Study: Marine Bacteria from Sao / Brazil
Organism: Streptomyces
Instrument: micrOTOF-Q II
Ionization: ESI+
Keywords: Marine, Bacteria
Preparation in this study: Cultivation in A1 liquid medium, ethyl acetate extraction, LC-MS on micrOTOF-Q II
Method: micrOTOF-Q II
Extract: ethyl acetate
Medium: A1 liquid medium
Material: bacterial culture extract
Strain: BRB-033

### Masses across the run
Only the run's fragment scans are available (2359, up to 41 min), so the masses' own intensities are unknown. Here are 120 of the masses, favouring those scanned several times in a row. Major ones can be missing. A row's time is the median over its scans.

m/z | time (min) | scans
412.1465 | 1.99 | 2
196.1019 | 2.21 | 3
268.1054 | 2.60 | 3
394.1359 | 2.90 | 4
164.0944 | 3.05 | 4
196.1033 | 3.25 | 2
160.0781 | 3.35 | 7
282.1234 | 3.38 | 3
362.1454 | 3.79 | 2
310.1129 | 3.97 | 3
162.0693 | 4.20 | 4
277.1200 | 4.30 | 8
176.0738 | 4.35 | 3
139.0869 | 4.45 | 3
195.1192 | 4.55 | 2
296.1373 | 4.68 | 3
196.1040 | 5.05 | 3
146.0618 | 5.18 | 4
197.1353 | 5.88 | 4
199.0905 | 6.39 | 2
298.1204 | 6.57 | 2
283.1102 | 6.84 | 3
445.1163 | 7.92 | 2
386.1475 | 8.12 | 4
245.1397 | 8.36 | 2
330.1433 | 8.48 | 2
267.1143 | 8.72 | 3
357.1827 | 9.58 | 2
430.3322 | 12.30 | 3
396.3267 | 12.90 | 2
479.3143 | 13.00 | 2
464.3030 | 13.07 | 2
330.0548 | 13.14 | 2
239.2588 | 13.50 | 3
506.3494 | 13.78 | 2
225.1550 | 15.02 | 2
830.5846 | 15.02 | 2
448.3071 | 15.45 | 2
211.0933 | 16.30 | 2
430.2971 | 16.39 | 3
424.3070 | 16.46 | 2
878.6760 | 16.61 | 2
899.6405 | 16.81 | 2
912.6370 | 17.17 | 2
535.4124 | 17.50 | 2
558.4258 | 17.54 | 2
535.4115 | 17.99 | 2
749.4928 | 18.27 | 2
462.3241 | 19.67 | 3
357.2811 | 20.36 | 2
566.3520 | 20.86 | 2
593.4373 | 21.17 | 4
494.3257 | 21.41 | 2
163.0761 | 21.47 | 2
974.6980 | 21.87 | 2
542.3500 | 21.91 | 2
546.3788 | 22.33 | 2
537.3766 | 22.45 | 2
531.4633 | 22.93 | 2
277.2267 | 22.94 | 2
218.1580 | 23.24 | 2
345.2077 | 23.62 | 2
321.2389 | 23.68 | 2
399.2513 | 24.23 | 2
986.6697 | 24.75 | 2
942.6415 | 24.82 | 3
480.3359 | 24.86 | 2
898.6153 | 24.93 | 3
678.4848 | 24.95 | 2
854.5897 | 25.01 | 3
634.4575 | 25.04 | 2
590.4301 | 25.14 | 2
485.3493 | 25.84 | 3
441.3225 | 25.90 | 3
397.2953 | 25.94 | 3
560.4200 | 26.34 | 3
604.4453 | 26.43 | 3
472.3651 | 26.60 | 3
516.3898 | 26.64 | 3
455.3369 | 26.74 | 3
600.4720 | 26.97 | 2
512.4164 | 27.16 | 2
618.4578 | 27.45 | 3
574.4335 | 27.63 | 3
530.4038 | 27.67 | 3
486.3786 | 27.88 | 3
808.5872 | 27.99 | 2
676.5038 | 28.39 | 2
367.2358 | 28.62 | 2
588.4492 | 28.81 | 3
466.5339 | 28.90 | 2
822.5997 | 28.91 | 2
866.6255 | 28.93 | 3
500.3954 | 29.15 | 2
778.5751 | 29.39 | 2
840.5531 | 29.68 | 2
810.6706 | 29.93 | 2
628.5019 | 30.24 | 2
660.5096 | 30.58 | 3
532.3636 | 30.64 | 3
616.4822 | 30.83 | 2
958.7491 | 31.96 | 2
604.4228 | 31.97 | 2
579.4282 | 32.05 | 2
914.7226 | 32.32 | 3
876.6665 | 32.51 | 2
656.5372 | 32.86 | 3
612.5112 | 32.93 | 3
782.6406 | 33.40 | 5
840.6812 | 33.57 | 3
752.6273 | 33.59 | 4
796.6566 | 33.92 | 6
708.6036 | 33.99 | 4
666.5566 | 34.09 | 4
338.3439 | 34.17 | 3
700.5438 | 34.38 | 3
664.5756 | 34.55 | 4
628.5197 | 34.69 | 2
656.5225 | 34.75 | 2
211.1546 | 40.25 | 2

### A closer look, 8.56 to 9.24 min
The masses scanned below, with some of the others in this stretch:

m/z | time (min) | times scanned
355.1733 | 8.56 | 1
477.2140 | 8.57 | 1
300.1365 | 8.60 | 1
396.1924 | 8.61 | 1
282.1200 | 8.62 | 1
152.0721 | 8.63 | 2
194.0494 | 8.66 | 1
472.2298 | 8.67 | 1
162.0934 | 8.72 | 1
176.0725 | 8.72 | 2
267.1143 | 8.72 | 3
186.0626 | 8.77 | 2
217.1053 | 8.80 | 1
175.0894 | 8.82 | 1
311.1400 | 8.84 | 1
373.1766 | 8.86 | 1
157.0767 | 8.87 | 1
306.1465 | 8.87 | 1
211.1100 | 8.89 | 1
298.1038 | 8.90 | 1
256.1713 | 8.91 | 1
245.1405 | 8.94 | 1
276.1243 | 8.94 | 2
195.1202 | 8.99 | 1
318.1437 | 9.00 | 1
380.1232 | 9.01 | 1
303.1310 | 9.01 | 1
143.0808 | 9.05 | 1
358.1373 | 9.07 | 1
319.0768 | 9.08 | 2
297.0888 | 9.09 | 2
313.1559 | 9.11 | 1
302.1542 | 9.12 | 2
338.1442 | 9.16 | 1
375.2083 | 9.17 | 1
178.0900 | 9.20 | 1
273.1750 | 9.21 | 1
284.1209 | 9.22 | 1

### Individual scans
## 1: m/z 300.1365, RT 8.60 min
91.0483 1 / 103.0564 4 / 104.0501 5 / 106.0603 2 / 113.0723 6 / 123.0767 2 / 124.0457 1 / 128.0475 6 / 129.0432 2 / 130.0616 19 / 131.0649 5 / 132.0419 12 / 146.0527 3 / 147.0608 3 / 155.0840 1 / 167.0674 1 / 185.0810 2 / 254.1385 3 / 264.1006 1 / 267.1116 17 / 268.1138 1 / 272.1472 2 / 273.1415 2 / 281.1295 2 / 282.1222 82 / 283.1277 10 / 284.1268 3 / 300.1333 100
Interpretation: C16H18N3O3+; most likely C16H17N3O3 as [M+H]+. No structure assigned.
Peak assignments: m/z 104.0501 C7H6N+ (loss of C9H12N2O3); m/z 128.0475 C9H6N+ (loss of C7H12N2O3); m/z 132.0419 C8H6NO+ (loss of C8H12N2O2); m/z 282.1222 C16H16N3O2+ (loss of H2O); m/z 300.1333 precursor
Chance of each structure for C16H17N3O3 [M+H]+: 0.22 O=C1C2CC3(O)c4ccccc4NC3N2C(=O)C2CCCN12; 0.06 O=C1NC(CC23OC2Nc2ccccc23)C(=O)N2CCCC12 (in silico); 0.04 CC12CCC(=O)N1C(Cc1c[nH]c3ccccc13)C(=O)N2O; 0.68 not listed

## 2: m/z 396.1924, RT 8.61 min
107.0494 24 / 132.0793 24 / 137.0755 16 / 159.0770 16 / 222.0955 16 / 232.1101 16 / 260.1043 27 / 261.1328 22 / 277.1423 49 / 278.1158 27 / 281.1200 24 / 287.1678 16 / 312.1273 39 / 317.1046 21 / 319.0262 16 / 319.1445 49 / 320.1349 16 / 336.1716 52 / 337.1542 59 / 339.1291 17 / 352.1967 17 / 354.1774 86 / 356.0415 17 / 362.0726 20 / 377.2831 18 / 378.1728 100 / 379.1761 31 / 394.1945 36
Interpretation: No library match. No formula scored well. Precursor loses C2H2O to 354.1774, CO2 to 352.1967.

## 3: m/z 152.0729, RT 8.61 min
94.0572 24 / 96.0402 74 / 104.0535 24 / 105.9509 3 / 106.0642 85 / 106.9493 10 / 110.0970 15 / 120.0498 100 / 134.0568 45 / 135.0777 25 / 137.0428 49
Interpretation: Ion formula probably C8H10NO2+. A better scan would help confirm this. Some main peaks are unassigned, so the spectrum may be mixed.

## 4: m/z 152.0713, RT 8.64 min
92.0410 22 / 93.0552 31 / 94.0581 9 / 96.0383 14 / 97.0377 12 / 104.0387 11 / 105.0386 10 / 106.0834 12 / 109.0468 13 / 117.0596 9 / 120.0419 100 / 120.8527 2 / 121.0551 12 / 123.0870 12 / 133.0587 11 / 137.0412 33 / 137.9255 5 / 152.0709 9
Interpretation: C8H10NO2+; most likely C8H9NO2 as [M+H]+. No structure assigned. Some main peaks are unassigned, so the spectrum may be mixed.

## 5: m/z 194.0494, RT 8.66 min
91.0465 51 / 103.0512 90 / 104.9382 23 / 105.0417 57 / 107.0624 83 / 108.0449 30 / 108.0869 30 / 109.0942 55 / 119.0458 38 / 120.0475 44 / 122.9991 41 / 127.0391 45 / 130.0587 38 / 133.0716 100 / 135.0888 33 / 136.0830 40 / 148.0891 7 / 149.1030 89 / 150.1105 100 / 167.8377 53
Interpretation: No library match. No formula scored well. Precursor loses C2H2O3 to 120.0475.

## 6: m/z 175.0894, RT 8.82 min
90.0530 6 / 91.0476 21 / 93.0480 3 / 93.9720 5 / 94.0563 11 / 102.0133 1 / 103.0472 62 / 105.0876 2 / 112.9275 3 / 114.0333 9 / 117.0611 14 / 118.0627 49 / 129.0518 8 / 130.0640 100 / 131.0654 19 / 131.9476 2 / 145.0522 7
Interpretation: C10H11N2O+; most likely C10H10N2O as [M+H]+. No structure assigned. Some main peaks are unassigned, so the spectrum may be mixed.

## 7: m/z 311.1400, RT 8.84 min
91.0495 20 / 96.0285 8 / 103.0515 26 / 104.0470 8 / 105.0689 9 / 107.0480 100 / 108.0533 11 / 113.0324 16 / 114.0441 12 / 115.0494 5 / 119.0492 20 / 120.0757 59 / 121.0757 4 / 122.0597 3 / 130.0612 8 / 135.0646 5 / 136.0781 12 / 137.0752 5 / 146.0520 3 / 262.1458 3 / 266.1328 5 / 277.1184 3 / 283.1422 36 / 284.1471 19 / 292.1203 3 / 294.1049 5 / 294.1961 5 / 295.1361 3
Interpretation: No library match. No formula scored well. Precursor loses CO to 283.1422. Low-mass fragments fit 113.0324 C4H5N2O2+.

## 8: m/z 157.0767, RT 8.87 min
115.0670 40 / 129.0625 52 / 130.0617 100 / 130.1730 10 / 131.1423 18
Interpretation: Ion formula probably C10H9N2+. Another ion of the same compound would help confirm this. Some main peaks are unassigned, so the spectrum may be mixed.

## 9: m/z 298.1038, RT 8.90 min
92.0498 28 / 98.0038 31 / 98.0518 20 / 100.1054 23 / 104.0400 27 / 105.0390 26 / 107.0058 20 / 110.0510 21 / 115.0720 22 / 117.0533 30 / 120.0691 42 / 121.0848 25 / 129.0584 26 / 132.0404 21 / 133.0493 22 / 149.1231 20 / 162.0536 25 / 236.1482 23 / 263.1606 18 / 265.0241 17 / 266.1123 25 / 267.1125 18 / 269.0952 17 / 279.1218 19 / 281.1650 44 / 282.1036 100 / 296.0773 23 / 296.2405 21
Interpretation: Ion formula probably C15H17NNaO4+. Another ion of the same compound would help confirm this. Some main peaks are unassigned, so the spectrum may be mixed.

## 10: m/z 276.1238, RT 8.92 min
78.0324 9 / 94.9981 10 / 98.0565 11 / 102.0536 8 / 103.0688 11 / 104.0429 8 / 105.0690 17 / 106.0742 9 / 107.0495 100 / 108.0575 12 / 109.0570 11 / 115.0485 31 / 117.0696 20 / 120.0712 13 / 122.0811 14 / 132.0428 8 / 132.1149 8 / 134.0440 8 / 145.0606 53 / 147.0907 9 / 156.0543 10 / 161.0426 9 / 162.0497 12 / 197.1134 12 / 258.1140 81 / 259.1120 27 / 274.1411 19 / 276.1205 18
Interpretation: C15H18NO4+; most likely C15H17NO4 as [M+H]+. No structure assigned.
Peak assignments: m/z 78.0324 C5H4N+ (loss of C10H14O4); m/z 102.0536 C4H8NO2+ (loss of C11H10O2); m/z 105.0690 C8H9+ (loss of C7H9NO4); m/z 107.0495 C7H7O+ (loss of C8H11NO3); m/z 117.0696 C9H9+ (loss of C6H9NO4); m/z 122.0811 C4H12NO3+ (loss of C11H6O); m/z 132.0428 C8H6NO+ (loss of C7H12O3); m/z 134.0440 C4H8NO4+ (loss of C11H10); m/z 258.1140 C15H16NO3+ (loss of H2O); m/z 276.1205 precursor

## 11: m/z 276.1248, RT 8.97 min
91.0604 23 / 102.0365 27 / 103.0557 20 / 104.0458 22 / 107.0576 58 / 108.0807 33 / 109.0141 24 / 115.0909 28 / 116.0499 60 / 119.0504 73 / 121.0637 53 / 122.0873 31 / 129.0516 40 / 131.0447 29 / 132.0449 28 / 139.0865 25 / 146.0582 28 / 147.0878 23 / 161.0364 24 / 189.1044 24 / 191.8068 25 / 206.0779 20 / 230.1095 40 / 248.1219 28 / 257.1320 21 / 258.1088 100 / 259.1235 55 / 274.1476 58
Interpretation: Ion formula probably C15H18NO4+.

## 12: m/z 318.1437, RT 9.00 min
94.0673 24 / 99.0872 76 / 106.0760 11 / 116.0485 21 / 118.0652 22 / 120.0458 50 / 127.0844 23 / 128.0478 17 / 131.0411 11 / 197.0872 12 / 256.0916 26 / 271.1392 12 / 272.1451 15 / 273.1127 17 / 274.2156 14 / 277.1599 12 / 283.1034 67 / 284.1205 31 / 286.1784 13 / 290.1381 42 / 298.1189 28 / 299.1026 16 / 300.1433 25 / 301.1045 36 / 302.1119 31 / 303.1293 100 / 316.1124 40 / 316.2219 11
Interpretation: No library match. No formula scored well. Precursor loses H2O + NH3 to 283.1034.

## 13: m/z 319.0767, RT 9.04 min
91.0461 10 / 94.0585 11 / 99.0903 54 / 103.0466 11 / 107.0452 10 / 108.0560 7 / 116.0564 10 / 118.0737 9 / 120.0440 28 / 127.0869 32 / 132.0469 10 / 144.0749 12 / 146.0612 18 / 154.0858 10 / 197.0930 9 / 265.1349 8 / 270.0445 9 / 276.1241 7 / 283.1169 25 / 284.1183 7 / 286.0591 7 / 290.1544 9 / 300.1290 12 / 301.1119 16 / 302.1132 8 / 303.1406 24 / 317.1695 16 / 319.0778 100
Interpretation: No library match. Formula candidates: C15H15N2O4S+, score 0.33. Low-mass fragments fit 99.0903 C5H11N2+.

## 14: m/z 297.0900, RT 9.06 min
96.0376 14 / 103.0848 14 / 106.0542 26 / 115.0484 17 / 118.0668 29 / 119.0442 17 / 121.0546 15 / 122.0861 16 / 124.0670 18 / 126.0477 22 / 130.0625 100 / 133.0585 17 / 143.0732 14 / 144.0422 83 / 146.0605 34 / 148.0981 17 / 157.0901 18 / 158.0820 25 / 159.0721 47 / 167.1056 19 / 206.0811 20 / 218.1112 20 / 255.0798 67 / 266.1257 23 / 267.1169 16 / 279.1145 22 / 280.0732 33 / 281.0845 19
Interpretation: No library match. No formula scored well. Precursor loses C6H8O6 to 121.0546. Low-mass fragments fit 115.0484 C4H7N2O2+, 103.0848 C4H11N2O+.

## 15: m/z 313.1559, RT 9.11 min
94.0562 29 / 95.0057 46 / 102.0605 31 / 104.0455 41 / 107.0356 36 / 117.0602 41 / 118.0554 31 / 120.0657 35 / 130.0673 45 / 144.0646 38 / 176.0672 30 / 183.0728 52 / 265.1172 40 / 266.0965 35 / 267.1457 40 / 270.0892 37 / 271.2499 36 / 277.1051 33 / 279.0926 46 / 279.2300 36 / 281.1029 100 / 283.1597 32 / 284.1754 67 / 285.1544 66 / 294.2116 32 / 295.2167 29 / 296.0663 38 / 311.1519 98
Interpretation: Ion formula probably C18H21N2O3+. Some main peaks are unassigned, so the spectrum may be mixed.

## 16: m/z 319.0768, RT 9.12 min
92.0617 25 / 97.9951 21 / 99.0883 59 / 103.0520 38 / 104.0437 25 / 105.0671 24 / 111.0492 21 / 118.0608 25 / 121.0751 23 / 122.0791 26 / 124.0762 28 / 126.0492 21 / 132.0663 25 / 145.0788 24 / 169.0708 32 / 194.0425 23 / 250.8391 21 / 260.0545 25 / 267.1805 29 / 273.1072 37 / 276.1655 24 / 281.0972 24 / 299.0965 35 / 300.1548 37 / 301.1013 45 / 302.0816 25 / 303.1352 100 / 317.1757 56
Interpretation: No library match. No formula scored well. Low-mass fragments fit 122.0791 C4H12NO3+.

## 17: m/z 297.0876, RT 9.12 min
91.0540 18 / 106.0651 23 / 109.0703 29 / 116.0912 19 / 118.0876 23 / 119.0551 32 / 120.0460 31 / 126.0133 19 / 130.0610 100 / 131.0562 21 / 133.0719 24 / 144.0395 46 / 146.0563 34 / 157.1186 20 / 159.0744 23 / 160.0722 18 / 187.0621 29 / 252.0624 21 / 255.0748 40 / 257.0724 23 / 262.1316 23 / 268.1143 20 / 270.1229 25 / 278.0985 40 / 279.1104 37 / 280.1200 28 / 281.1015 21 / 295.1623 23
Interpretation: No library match. No formula scored well. Precursor loses C2H2O to 255.0748, CH3NO to 252.0624. Low-mass fragments fit 106.0651 C7H8N+.

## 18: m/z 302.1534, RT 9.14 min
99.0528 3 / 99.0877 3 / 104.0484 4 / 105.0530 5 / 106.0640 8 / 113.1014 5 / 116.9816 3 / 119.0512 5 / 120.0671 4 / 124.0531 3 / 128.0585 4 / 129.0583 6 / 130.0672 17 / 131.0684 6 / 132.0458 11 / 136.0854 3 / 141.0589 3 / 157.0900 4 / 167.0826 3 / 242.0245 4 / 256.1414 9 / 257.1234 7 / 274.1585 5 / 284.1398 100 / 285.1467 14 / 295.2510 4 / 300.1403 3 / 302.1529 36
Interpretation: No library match. Formula candidates: C13H24N3O3S+, score 0.29. Precursor loses H2O to 284.1398. Low-mass fragments fit 105.0530 C4H9O3+.

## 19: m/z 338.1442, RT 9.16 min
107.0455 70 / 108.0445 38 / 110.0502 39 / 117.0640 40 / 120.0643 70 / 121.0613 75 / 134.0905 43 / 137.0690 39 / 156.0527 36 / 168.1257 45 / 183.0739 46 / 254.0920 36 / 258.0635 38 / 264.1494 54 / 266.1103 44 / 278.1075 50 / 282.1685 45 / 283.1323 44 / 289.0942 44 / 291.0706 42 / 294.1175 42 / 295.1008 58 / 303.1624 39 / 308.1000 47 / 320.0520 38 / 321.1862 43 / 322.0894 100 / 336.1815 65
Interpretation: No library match. No formula scored well. Low-mass fragments fit 120.0643 C4H10NO3+, 117.0640 C4H9N2O2+.

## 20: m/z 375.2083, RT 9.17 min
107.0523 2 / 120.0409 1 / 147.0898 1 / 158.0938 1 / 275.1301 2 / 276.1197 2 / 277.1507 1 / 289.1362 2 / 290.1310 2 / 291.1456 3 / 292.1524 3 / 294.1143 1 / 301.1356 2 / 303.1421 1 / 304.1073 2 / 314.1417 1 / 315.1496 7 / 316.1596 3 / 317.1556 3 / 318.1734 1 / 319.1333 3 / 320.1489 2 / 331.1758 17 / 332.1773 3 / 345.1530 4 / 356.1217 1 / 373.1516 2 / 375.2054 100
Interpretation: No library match. Formula candidates: C24H27N2O2+, score 0.25.

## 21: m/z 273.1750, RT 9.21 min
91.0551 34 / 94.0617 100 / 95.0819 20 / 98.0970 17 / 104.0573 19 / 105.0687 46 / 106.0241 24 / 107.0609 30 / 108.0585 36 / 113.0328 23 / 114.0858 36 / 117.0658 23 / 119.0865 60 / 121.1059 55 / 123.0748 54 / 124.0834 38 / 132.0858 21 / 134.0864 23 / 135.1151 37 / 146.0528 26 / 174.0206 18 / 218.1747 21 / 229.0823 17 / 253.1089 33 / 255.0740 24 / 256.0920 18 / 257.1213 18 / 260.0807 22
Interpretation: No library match. No formula scored well. Low-mass fragments fit 98.0970 C6H12N+.

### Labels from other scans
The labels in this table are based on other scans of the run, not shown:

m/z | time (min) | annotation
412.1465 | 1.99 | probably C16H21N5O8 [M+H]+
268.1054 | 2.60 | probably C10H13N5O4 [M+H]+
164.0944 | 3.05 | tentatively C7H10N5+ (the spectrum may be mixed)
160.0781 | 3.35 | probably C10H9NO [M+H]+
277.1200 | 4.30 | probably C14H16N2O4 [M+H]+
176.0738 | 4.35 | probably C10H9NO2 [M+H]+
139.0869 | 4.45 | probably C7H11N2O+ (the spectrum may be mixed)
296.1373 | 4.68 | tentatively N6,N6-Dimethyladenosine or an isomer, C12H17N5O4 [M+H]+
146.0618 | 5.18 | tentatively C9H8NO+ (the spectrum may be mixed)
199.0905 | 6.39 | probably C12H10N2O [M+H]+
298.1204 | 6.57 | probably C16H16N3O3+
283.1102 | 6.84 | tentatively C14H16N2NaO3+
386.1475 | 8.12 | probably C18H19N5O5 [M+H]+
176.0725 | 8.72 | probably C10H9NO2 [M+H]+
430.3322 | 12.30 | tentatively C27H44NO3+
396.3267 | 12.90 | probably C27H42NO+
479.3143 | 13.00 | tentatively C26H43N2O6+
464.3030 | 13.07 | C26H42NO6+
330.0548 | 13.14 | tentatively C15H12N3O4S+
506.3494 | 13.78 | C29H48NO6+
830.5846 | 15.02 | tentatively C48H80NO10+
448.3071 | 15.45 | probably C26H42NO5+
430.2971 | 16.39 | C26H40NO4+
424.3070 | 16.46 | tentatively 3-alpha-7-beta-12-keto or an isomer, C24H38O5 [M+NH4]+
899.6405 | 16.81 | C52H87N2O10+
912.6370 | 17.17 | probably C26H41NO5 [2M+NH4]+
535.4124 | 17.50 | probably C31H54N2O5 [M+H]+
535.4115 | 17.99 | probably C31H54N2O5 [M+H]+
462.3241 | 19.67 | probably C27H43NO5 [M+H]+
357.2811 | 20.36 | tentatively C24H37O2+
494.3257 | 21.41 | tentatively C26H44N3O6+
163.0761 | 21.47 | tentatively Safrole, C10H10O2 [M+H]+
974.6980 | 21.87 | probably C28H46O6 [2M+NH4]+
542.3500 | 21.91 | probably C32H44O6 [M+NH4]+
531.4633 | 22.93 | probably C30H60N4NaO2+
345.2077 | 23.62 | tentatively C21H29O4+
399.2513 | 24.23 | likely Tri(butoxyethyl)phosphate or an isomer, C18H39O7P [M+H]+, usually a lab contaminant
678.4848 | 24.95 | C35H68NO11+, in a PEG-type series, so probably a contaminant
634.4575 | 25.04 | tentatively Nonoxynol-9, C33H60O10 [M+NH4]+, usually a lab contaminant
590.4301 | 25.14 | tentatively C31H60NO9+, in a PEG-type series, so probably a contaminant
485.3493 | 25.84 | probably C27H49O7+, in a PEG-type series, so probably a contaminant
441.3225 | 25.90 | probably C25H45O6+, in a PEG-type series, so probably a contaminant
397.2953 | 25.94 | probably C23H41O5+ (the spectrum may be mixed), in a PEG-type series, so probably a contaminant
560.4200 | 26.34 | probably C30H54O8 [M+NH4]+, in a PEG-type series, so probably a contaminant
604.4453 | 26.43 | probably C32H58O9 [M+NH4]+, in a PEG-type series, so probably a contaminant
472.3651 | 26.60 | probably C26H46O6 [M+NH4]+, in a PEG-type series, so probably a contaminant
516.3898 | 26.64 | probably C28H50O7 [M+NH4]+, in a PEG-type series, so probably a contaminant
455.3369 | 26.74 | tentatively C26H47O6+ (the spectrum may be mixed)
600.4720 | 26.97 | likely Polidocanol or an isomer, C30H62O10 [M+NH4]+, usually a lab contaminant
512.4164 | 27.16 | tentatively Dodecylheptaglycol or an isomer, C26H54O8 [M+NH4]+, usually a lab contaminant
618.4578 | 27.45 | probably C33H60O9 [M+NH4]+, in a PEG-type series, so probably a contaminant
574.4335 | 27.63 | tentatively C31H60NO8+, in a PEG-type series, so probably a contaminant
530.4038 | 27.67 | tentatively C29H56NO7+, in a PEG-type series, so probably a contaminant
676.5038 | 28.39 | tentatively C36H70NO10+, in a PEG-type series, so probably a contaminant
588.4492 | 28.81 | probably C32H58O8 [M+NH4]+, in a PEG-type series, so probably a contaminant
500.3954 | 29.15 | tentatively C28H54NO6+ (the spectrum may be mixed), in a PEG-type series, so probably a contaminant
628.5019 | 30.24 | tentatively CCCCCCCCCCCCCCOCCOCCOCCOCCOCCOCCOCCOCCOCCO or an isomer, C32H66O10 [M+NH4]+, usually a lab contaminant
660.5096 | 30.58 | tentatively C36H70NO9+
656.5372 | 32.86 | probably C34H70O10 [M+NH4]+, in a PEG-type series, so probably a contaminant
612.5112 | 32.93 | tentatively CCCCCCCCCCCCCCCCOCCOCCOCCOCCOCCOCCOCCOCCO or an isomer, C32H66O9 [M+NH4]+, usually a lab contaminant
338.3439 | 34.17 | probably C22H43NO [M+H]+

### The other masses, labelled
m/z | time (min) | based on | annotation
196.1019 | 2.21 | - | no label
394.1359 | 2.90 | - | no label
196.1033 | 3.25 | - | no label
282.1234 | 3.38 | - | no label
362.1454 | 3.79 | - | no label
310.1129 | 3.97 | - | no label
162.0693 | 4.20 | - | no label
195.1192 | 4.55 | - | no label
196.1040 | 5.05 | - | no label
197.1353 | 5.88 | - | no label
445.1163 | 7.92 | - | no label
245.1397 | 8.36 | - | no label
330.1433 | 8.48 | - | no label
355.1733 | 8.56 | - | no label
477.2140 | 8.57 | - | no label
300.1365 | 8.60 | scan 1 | probably C16H17N3O3 [M+H]+
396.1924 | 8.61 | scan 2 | no label
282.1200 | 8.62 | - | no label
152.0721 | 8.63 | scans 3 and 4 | probably C8H9NO2 [M+H]+ (the spectrum may be mixed)
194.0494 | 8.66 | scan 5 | no label
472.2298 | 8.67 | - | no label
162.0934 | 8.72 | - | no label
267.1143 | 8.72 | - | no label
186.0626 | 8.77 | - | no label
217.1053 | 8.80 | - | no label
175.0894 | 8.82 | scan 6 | probably C10H10N2O [M+H]+ (the spectrum may be mixed)
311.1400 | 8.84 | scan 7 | no label
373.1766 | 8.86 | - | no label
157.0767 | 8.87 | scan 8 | tentatively C10H9N2+ (the spectrum may be mixed)
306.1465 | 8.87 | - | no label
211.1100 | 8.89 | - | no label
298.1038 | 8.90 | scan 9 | tentatively C15H17NNaO4+ (the spectrum may be mixed)
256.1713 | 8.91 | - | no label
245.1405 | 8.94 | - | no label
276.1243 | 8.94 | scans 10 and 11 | probably C15H17NO4 [M+H]+
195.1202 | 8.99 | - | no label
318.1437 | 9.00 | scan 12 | no label
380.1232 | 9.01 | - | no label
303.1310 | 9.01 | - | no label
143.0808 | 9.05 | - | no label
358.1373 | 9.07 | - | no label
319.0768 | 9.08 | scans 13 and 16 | no label
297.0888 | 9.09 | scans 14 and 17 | no label
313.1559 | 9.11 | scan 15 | tentatively C18H21N2O3+ (the spectrum may be mixed)
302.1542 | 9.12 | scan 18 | no label
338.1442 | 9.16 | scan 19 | no label
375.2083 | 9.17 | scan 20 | no label
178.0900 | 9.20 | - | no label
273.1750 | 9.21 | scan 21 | no label
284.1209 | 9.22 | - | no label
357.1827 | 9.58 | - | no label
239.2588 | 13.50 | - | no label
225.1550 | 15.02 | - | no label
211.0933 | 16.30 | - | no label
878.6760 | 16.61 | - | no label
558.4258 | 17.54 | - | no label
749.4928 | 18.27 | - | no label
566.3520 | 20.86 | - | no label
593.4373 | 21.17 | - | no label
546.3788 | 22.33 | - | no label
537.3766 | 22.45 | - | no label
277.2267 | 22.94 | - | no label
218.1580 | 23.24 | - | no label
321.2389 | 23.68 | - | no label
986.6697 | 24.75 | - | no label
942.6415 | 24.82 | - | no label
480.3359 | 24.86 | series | likely a PEG-type polymer or detergent, one of a series 44.026 Da apart in neutral mass
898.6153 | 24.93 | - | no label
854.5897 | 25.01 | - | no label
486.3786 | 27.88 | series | likely a PEG-type polymer or detergent, one of a series 44.026 Da apart in neutral mass
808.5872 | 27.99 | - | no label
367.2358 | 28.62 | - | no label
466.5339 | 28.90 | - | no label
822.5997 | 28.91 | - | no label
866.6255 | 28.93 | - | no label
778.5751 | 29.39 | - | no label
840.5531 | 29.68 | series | likely a PEG-type polymer or detergent, one of a series 44.026 Da apart in neutral mass
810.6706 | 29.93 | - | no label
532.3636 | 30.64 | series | likely a PEG-type polymer or detergent, one of a series 44.026 Da apart in neutral mass
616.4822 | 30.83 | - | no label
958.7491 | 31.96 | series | likely a PEG-type polymer or detergent, one of a series 44.026 Da apart in neutral mass
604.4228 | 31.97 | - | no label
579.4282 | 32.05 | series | likely a PEG-type polymer or detergent, one of a series 44.026 Da apart in neutral mass
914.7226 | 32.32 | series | likely a PEG-type polymer or detergent, one of a series 44.026 Da apart in neutral mass
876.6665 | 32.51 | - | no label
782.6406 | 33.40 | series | likely a PEG-type polymer or detergent, one of a series 44.026 Da apart in neutral mass
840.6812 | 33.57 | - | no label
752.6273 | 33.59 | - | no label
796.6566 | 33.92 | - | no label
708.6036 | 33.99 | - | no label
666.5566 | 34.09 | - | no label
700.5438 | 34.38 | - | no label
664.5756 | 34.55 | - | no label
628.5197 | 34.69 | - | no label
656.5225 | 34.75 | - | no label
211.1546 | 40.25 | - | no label